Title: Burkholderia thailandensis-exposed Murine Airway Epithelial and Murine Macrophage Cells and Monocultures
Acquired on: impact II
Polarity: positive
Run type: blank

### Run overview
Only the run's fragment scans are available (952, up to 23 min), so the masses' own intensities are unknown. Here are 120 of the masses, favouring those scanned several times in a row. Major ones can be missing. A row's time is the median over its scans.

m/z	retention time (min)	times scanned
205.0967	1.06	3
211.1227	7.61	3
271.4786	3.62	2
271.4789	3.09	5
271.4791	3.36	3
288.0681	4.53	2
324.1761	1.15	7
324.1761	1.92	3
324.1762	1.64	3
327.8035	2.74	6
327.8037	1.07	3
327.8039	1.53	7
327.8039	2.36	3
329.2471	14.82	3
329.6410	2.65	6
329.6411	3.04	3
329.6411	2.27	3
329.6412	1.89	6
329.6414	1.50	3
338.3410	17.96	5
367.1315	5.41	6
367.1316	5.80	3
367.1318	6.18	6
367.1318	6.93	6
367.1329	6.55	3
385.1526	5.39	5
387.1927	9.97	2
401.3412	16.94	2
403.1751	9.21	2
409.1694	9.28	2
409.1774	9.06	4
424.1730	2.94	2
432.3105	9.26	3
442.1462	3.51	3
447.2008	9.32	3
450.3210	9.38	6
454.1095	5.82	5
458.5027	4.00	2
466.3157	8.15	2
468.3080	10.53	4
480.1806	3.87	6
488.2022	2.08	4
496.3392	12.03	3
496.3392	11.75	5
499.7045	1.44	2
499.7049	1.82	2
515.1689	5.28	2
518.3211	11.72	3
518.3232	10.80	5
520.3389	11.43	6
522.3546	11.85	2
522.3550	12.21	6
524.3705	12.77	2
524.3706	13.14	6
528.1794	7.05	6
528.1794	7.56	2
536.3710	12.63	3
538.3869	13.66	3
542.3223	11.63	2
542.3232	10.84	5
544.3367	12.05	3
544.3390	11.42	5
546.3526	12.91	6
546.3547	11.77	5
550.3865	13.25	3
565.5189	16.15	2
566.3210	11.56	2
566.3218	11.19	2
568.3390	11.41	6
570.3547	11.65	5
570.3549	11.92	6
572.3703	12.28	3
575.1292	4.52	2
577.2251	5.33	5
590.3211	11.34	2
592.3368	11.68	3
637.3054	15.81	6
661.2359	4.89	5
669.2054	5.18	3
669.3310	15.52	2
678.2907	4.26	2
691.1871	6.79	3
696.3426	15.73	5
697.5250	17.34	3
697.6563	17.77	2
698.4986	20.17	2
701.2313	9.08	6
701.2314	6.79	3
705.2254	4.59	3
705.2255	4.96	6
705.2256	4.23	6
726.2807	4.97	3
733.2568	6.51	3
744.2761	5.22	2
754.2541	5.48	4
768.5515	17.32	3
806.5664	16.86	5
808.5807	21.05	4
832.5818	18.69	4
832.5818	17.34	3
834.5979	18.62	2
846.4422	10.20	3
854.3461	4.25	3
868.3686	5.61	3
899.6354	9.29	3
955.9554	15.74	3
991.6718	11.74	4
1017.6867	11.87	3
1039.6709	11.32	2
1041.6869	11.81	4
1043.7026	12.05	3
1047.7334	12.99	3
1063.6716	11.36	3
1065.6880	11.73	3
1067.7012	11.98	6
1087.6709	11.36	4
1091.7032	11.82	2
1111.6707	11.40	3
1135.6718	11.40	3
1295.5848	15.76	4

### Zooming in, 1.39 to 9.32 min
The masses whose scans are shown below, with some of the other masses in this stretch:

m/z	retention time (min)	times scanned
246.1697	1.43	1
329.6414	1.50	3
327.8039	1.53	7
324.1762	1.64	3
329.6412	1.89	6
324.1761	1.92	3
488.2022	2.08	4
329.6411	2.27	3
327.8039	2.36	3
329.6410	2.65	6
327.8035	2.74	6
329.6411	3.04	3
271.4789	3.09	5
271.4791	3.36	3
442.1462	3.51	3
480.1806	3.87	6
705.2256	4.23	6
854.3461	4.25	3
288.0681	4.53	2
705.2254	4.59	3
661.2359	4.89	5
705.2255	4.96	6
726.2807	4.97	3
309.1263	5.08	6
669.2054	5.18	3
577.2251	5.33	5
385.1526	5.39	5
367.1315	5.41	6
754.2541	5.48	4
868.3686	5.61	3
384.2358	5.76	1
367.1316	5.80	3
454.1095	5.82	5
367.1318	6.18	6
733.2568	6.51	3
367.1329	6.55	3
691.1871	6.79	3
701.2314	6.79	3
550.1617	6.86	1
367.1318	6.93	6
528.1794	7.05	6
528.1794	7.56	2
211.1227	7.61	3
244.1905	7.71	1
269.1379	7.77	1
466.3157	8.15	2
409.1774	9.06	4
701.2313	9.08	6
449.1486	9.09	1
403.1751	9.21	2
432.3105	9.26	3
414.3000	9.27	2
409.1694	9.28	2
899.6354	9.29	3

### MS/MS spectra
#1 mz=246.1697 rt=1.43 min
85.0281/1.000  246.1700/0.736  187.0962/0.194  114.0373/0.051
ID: Composition C12H24NO4+; not identified further. Estimated probability 0.96.
Peaks:
  246.1700 C12H24NO4+ (precursor)
  187.0962 C9H15O4+ (C3H9N lost)
  85.0281 C4H5O2+

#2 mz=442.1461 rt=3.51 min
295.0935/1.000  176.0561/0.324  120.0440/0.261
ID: Best structure, with high confidence: folic acid, Nc1nc(=O)c2nc(CNc3ccc(C(=O)NC(CCC(=O)O)C(=O)O)cc3)cnc2[nH]1 (C19H19N7O6, [M+H]+). Estimated probability 0.98. Likely class: Carboxylic acids and derivatives.
Candidates for C19H19N7O6 [M+H]+, with the chance of each:
  folic acid, Nc1nc(=O)c2nc(CNc3ccc(C(=O)NC(CCC(=O)O)C(=O)O)cc3)cnc2[nH]1 (98%)
  something else (2%)
Peaks:
  295.0935 C14H11N6O2+ (*C(=O)c1ccc(NCc2cnc3[nH]c(N)nc(=O)c3n2)cc1)
  176.0561 C7H6N5O+ (*Cc1cnc2[nH]c(N)nc(=O)c2n1)
  120.0440 C7H6NO+

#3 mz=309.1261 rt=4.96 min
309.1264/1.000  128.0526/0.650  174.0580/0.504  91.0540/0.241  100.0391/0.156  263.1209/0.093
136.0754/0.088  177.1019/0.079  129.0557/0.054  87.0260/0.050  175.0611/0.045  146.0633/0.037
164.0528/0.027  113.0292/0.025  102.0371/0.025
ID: Composition C15H21N2O3S+; not identified further. Estimated probability 1.00.
Peaks:
  309.1264 C15H21N2O3S+ (precursor)
  263.1209 C14H19N2OS+ (CH2O2 lost)
  177.1019 C10H13N2O+
  174.0580 C7H12NO2S+
  164.0528 C9H10NS+
  146.0633 C6H12NOS+
  136.0754 C8H10NO+
  128.0526 C6H10NS+
  100.0391 C4H6NO2+
  91.0540 C7H7+
  87.0260 C4H7S+

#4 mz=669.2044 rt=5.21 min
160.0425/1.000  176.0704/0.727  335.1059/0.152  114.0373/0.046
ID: Tentative composition C32H37N4O8S2+. Estimated probability 0.81.
Peaks:
  176.0704 C10H10NO2+
  160.0425 C6H10NO2S+
  114.0373 C5H8NS+

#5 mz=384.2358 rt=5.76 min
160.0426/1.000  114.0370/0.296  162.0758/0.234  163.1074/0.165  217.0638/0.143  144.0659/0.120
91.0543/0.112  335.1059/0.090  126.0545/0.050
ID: By mass alone: 163.1074 C6H15N2O3+, 162.0758 C6H12NO4+, 91.0543 C7H7+.

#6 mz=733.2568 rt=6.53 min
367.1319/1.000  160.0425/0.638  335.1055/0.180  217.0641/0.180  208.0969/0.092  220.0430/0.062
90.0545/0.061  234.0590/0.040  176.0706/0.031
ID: Composition C34H45N4O10S2+; not identified further. Estimated probability 0.97. Likely class: Carboxylic acids and derivatives.
Peaks:
  220.0430 C11H10NO2S+
  208.0969 C11H14NO3+
  160.0425 C6H10NO2S+
  90.0545 C3H8NO2+

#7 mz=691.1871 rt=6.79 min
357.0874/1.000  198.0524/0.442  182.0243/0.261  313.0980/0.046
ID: Composition C32H36N4NaO8S2+; not identified further. Estimated probability 0.99. Likely class: Peptidomimetics.
Peaks:
  198.0524 C10H9NNaO2+
  182.0243 C6H9NNaO2S+

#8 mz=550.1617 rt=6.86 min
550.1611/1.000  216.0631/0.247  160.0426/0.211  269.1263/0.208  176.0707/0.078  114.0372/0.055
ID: Ion C26H29N3NaO7S+, likely [M+Na]+ of C26H29N3O7S; structure open. This ion alone may not settle the call. Estimated probability 0.88.
Peaks:
  550.1611 C26H29N3NaO7S+ (precursor)
  269.1263 C14H18N2NaO2+
  216.0631 C10H11NNaO3+
  176.0707 C10H10NO2+
  160.0426 C6H10NO2S+
  114.0372 C5H8NS+

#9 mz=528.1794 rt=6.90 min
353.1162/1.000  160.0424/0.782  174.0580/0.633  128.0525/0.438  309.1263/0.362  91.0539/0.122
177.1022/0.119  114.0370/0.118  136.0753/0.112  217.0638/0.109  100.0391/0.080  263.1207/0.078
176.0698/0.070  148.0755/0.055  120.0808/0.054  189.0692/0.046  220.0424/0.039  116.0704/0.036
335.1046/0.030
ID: Ion C26H30N3O7S+, likely [M+H]+ of C26H29N3O7S; structure open. Estimated probability 0.95. Likely class: Peptidomimetics.
Candidates for C26H29N3O7S [M+H]+, with the chance of each:
  CC1(C)SC(C(NC(=O)Cc2ccccc2)C(=O)O)N(C(=O)CNC(=O)Cc2ccccc2)C1C(=O)O (19%)
  something else (81%)
Peaks:
  263.1207 C14H19N2OS+
  177.1022 C10H13N2O+
  176.0698 C10H10NO2+
  174.0580 C7H12NO2S+
  160.0424 C6H10NO2S+
  148.0755 C9H10NO+
  136.0753 C8H10NO+
  128.0525 C6H10NS+
  120.0808 C8H10N+
  114.0370 C5H8NS+
  100.0391 C4H6NO2+
  91.0539 C7H7+

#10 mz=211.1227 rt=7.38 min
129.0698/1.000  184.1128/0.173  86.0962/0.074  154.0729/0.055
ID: Ion C14H15N2+, likely [M+H]+ of C14H14N2; structure open. Estimated probability 0.90.
Peaks:
  129.0698 C10H9+ (C4H6N2 lost)

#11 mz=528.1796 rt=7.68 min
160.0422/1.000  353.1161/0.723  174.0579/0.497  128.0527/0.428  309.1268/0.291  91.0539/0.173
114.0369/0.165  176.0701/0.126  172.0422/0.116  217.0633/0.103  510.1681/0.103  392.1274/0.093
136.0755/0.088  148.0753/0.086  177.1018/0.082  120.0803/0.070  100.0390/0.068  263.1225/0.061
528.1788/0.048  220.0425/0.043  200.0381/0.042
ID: Ion C26H30N3O7S+, likely [M+H]+ of C26H29N3O7S; structure open. Estimated probability 0.94.
Candidates for C26H29N3O7S [M+H]+, with the chance of each:
  CC1(C)SC(C(NC(=O)Cc2ccccc2)C(=O)O)N(C(=O)CNC(=O)Cc2ccccc2)C1C(=O)O (19%)
  something else (81%)
Peaks:
  528.1788 C26H30N3O7S+ (precursor)
  510.1681 C26H28N3O6S+ (H2O lost)
  392.1274 C18H22N3O5S+
  263.1225 C10H19N2O6+
  220.0425 C11H10NO2S+
  177.1018 C10H13N2O+
  176.0701 C10H10NO2+
  174.0579 C7H12NO2S+
  172.0422 C7H10NO2S+
  160.0422 C6H10NO2S+
  148.0753 C9H10NO+
  136.0755 C8H10NO+
  128.0527 C6H10NS+
  120.0803 C8H10N+
  114.0369 C5H8NS+
  100.0390 C4H6NO2+
  91.0539 C7H7+

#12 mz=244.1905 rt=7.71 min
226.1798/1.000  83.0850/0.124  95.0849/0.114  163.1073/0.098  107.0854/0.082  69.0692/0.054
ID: Ion C13H26NO3+, likely [M+H]+ of C13H25NO3; structure open. Estimated probability 0.90.
Peaks:
  226.1798 C13H24NO2+ (H2O lost)
  107.0854 C8H11+
  95.0849 C7H11+
  83.0850 C6H11+
  69.0692 C5H9+

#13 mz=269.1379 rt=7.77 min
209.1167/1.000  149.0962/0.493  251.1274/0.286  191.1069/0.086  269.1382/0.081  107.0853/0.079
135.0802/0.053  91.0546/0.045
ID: Composition C14H21O5+; not identified further. Estimated probability 0.99.
Peaks:
  269.1382 C14H21O5+ (precursor)
  251.1274 C14H19O4+ (H2O lost)
  209.1167 C12H17O3+ (C2H4O2 lost)
  191.1069 C12H15O2+ (C2H6O3 lost)
  149.0962 C10H13O+
  135.0802 C9H11O+
  107.0853 C8H11+
  91.0546 C7H7+

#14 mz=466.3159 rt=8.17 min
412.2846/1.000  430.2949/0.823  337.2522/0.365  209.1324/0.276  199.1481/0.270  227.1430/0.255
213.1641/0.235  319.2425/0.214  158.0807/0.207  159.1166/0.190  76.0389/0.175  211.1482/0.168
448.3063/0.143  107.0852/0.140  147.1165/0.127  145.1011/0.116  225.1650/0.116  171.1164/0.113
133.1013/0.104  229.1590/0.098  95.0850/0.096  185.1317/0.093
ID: [M+H]+ of glycocholic acid (C26H43NO6); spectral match. CC(CCC(=O)NCC(=O)O)C1CCC2C3C(O)CC4CC(O)CCC4(C)C3CC(O)C12C.
Peaks:
  430.2949 C26H40NO4+ (2 H2O lost)
  412.2846 C26H38NO3+ (3 H2O lost)
  337.2522 C24H33O+
  227.1430 C16H19O+
  213.1641 C16H21+
  211.1482 C16H19+
  209.1324 C16H17+
  199.1481 C15H19+
  185.1317 C14H17+
  171.1164 C13H15+
  159.1166 C12H15+
  158.0807 C7H12NO3+ (*C(C)CCC(=O)NCC(=O)O)
  147.1165 C11H15+
  145.1011 C11H13+
  133.1013 C10H13+
  107.0852 C8H11+
  95.0850 C7H11+
  76.0389 C2H6NO2+

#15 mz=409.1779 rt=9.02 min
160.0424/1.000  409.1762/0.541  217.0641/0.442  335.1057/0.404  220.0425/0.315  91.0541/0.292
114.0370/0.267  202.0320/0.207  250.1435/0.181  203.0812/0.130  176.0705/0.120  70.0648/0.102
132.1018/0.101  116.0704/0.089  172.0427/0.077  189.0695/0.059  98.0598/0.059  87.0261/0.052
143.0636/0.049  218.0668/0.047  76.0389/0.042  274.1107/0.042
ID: Tentative composition C20H29N2O5S+. Estimated probability 0.54.
Candidates for C20H28N2O5S [M+H]+, with the chance of each:
  CCCCOC(=O)C(NC(=O)Cc1ccccc1)C1NC(C(=O)O)C(C)(C)S1 (in silico) (13%)
  something else (87%)
Peaks:
  409.1762 C20H29N2O5S+ (precursor)
  335.1057 C16H19N2O4S+ (C4H10O lost)
  274.1107 C12H20NO4S+
  250.1435 C14H20NO3+
  220.0425 C11H10NO2S+
  203.0812 C11H11N2O2+
  202.0320 C11H8NOS+
  176.0705 C10H10NO2+
  172.0427 C7H10NO2S+
  160.0424 C6H10NO2S+
  143.0636 C6H11N2S+
  132.1018 C6H14NO2+
  116.0704 C5H10NO2+
  114.0370 C5H8NS+
  98.0598 C5H8NO+
  91.0541 C7H7+
  87.0261 C4H7S+
  76.0389 C2H6NO2+
  70.0648 C4H8N+

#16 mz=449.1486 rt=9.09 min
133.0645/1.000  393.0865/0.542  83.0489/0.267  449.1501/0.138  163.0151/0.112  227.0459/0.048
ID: Neutral losses: C4H8 to 393.0865. By mass alone: 83.0489 C5H7O+. Candidate ion formulas, none certain: C19H31O8P2+, score 0.30.

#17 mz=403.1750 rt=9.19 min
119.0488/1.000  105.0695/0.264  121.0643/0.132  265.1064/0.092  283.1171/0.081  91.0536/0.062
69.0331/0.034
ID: Ion C22H27O7+, likely [M+H]+ of C22H26O7; structure open. Estimated probability 0.95. Likely class: Benzene and substituted derivatives.
Candidates for C22H26O7 [M+H]+, with the chance of each:
  Cc1ccc(C2OC3COC(c4ccc(CO)cc4)OC3C(C(O)CO)O2)cc1 (in silico) (6%)
  Cc1ccc(C2OCC3OC(c4ccc(CO)cc4)OC(C(O)CO)C3O2)cc1 (in silico) (4%)
  Cc1ccc(C(=O)OCC(O)C(O)C(O)C2COC(c3ccc(C)cc3)O2)cc1 (in silico) (4%)
  something else (86%)
Peaks:
  283.1171 C14H19O6+
  265.1064 C14H17O5+
  121.0643 C8H9O+
  119.0488 C8H7O+
  105.0695 C8H9+
  91.0536 C7H7+

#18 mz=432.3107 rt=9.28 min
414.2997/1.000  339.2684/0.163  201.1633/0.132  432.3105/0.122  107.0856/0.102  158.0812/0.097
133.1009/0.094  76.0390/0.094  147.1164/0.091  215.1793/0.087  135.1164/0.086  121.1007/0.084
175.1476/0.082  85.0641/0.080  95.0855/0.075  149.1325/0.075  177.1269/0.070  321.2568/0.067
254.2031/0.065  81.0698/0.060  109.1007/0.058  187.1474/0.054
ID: Composition C26H42NO4+; not identified further. Estimated probability 1.00. Likely class: Steroids and steroid derivatives. May be an in-source fragment.
Peaks:
  432.3105 C26H42NO4+ (precursor)
  414.2997 C26H40NO3+ (H2O lost)
  339.2684 C24H35O+ (C2H7NO3 lost)
  321.2568 C24H33+
  215.1793 C16H23+
  201.1633 C15H21+
  187.1474 C14H19+
  177.1269 C12H17O+
  175.1476 C13H19+
  158.0812 C7H12NO3+
  149.1325 C11H17+
  147.1164 C11H15+
  135.1164 C10H15+
  133.1009 C10H13+
  121.1007 C9H13+
  109.1007 C8H13+
  107.0856 C8H11+
  95.0855 C7H11+
  85.0641 C5H9O+
  81.0698 C6H9+
  76.0390 C2H6NO2+

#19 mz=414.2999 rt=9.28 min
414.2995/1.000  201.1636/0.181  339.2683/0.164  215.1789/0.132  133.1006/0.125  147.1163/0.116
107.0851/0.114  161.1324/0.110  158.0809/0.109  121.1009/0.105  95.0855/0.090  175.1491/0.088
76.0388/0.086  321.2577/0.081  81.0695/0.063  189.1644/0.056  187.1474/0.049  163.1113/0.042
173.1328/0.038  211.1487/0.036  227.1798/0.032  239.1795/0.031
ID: Composition C26H40NO3+; not identified further. Estimated probability 1.00. Likely class: Steroids and steroid derivatives. May be an in-source fragment.
Peaks:
  414.2995 C26H40NO3+ (precursor)
  339.2683 C24H35O+ (C2H5NO2 lost)
  321.2577 C24H33+ (C2H7NO3 lost)
  239.1795 C18H23+
  227.1798 C17H23+
  215.1789 C16H23+
  201.1636 C15H21+
  187.1474 C14H19+
  173.1328 C13H17+
  163.1113 C11H15O+
  161.1324 C12H17+
  158.0809 C7H12NO3+
  147.1163 C11H15+
  133.1006 C10H13+
  121.1009 C9H13+
  107.0851 C8H11+
  95.0855 C7H11+
  81.0695 C6H9+
  76.0388 C2H6NO2+

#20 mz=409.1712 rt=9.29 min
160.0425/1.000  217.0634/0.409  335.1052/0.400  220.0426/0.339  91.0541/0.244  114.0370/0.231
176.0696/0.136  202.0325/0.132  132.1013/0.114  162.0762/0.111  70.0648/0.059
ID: By mass alone: 162.0762 C6H12NO4+, 132.1013 C6H14NO2+, 91.0541 C7H7+, 70.0648 C4H8N+. Possible markers: 91.0541 (benzyl or tropylium).

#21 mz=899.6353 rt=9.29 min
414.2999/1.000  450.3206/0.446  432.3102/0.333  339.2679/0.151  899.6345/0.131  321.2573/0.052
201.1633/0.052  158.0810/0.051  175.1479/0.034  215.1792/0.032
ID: Composition C52H87N2O10+; not identified further. Estimated probability 1.00.
Peaks:
  899.6345 C52H87N2O10+ (precursor)
  450.3206 C26H44NO5+
  432.3102 C26H42NO4+
  414.2999 C26H40NO3+
  339.2679 C24H35O+
  321.2573 C24H33+
  201.1633 C15H21+
  158.0810 C7H12NO3+

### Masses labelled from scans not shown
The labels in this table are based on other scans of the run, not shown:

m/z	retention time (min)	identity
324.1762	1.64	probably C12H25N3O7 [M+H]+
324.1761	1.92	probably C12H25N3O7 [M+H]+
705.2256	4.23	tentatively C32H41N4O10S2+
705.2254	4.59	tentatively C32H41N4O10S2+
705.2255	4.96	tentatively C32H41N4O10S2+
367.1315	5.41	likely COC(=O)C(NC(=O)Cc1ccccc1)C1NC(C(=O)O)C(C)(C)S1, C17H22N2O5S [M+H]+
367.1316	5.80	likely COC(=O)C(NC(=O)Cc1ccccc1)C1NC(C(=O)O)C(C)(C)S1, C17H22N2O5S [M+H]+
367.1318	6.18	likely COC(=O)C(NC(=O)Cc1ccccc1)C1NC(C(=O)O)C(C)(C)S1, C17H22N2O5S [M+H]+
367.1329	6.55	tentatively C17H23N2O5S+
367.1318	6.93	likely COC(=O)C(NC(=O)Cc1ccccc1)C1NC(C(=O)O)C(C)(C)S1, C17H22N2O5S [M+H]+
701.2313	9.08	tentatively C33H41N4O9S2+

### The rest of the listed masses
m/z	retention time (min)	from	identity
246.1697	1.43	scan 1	C12H24NO4+
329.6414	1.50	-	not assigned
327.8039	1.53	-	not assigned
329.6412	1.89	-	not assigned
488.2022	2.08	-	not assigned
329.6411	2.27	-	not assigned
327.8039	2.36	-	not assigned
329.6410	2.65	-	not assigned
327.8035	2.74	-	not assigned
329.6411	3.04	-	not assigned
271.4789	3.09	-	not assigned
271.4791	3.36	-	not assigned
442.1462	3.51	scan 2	folic acid, C19H19N7O6 [M+H]+
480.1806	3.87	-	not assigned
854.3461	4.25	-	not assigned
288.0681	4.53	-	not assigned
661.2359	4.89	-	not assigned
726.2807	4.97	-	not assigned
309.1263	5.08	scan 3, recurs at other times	C15H21N2O3S+ (perhaps background, or a peak's tail)
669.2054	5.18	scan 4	tentatively C32H37N4O8S2+
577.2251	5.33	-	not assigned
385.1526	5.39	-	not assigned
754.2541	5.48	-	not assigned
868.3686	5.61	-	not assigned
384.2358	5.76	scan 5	not assigned
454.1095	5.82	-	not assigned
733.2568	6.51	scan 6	C34H45N4O10S2+
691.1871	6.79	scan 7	C32H36N4NaO8S2+
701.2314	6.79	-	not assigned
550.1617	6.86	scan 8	probably C26H29N3O7S [M+Na]+
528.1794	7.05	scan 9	probably C26H29N3O7S [M+H]+
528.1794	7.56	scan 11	probably C26H29N3O7S [M+H]+
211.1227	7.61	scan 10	probably C14H14N2 [M+H]+
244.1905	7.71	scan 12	probably C13H25NO3 [M+H]+
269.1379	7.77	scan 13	C14H21O5+
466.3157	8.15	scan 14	putatively glycocholic acid, C26H43NO6 [M+H]+
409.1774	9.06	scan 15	tentatively C20H29N2O5S+
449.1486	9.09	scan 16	not assigned
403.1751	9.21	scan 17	probably C22H26O7 [M+H]+
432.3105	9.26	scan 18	C26H42NO4+
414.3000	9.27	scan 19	C26H40NO3+
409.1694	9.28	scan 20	not assigned
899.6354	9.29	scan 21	C52H87N2O10+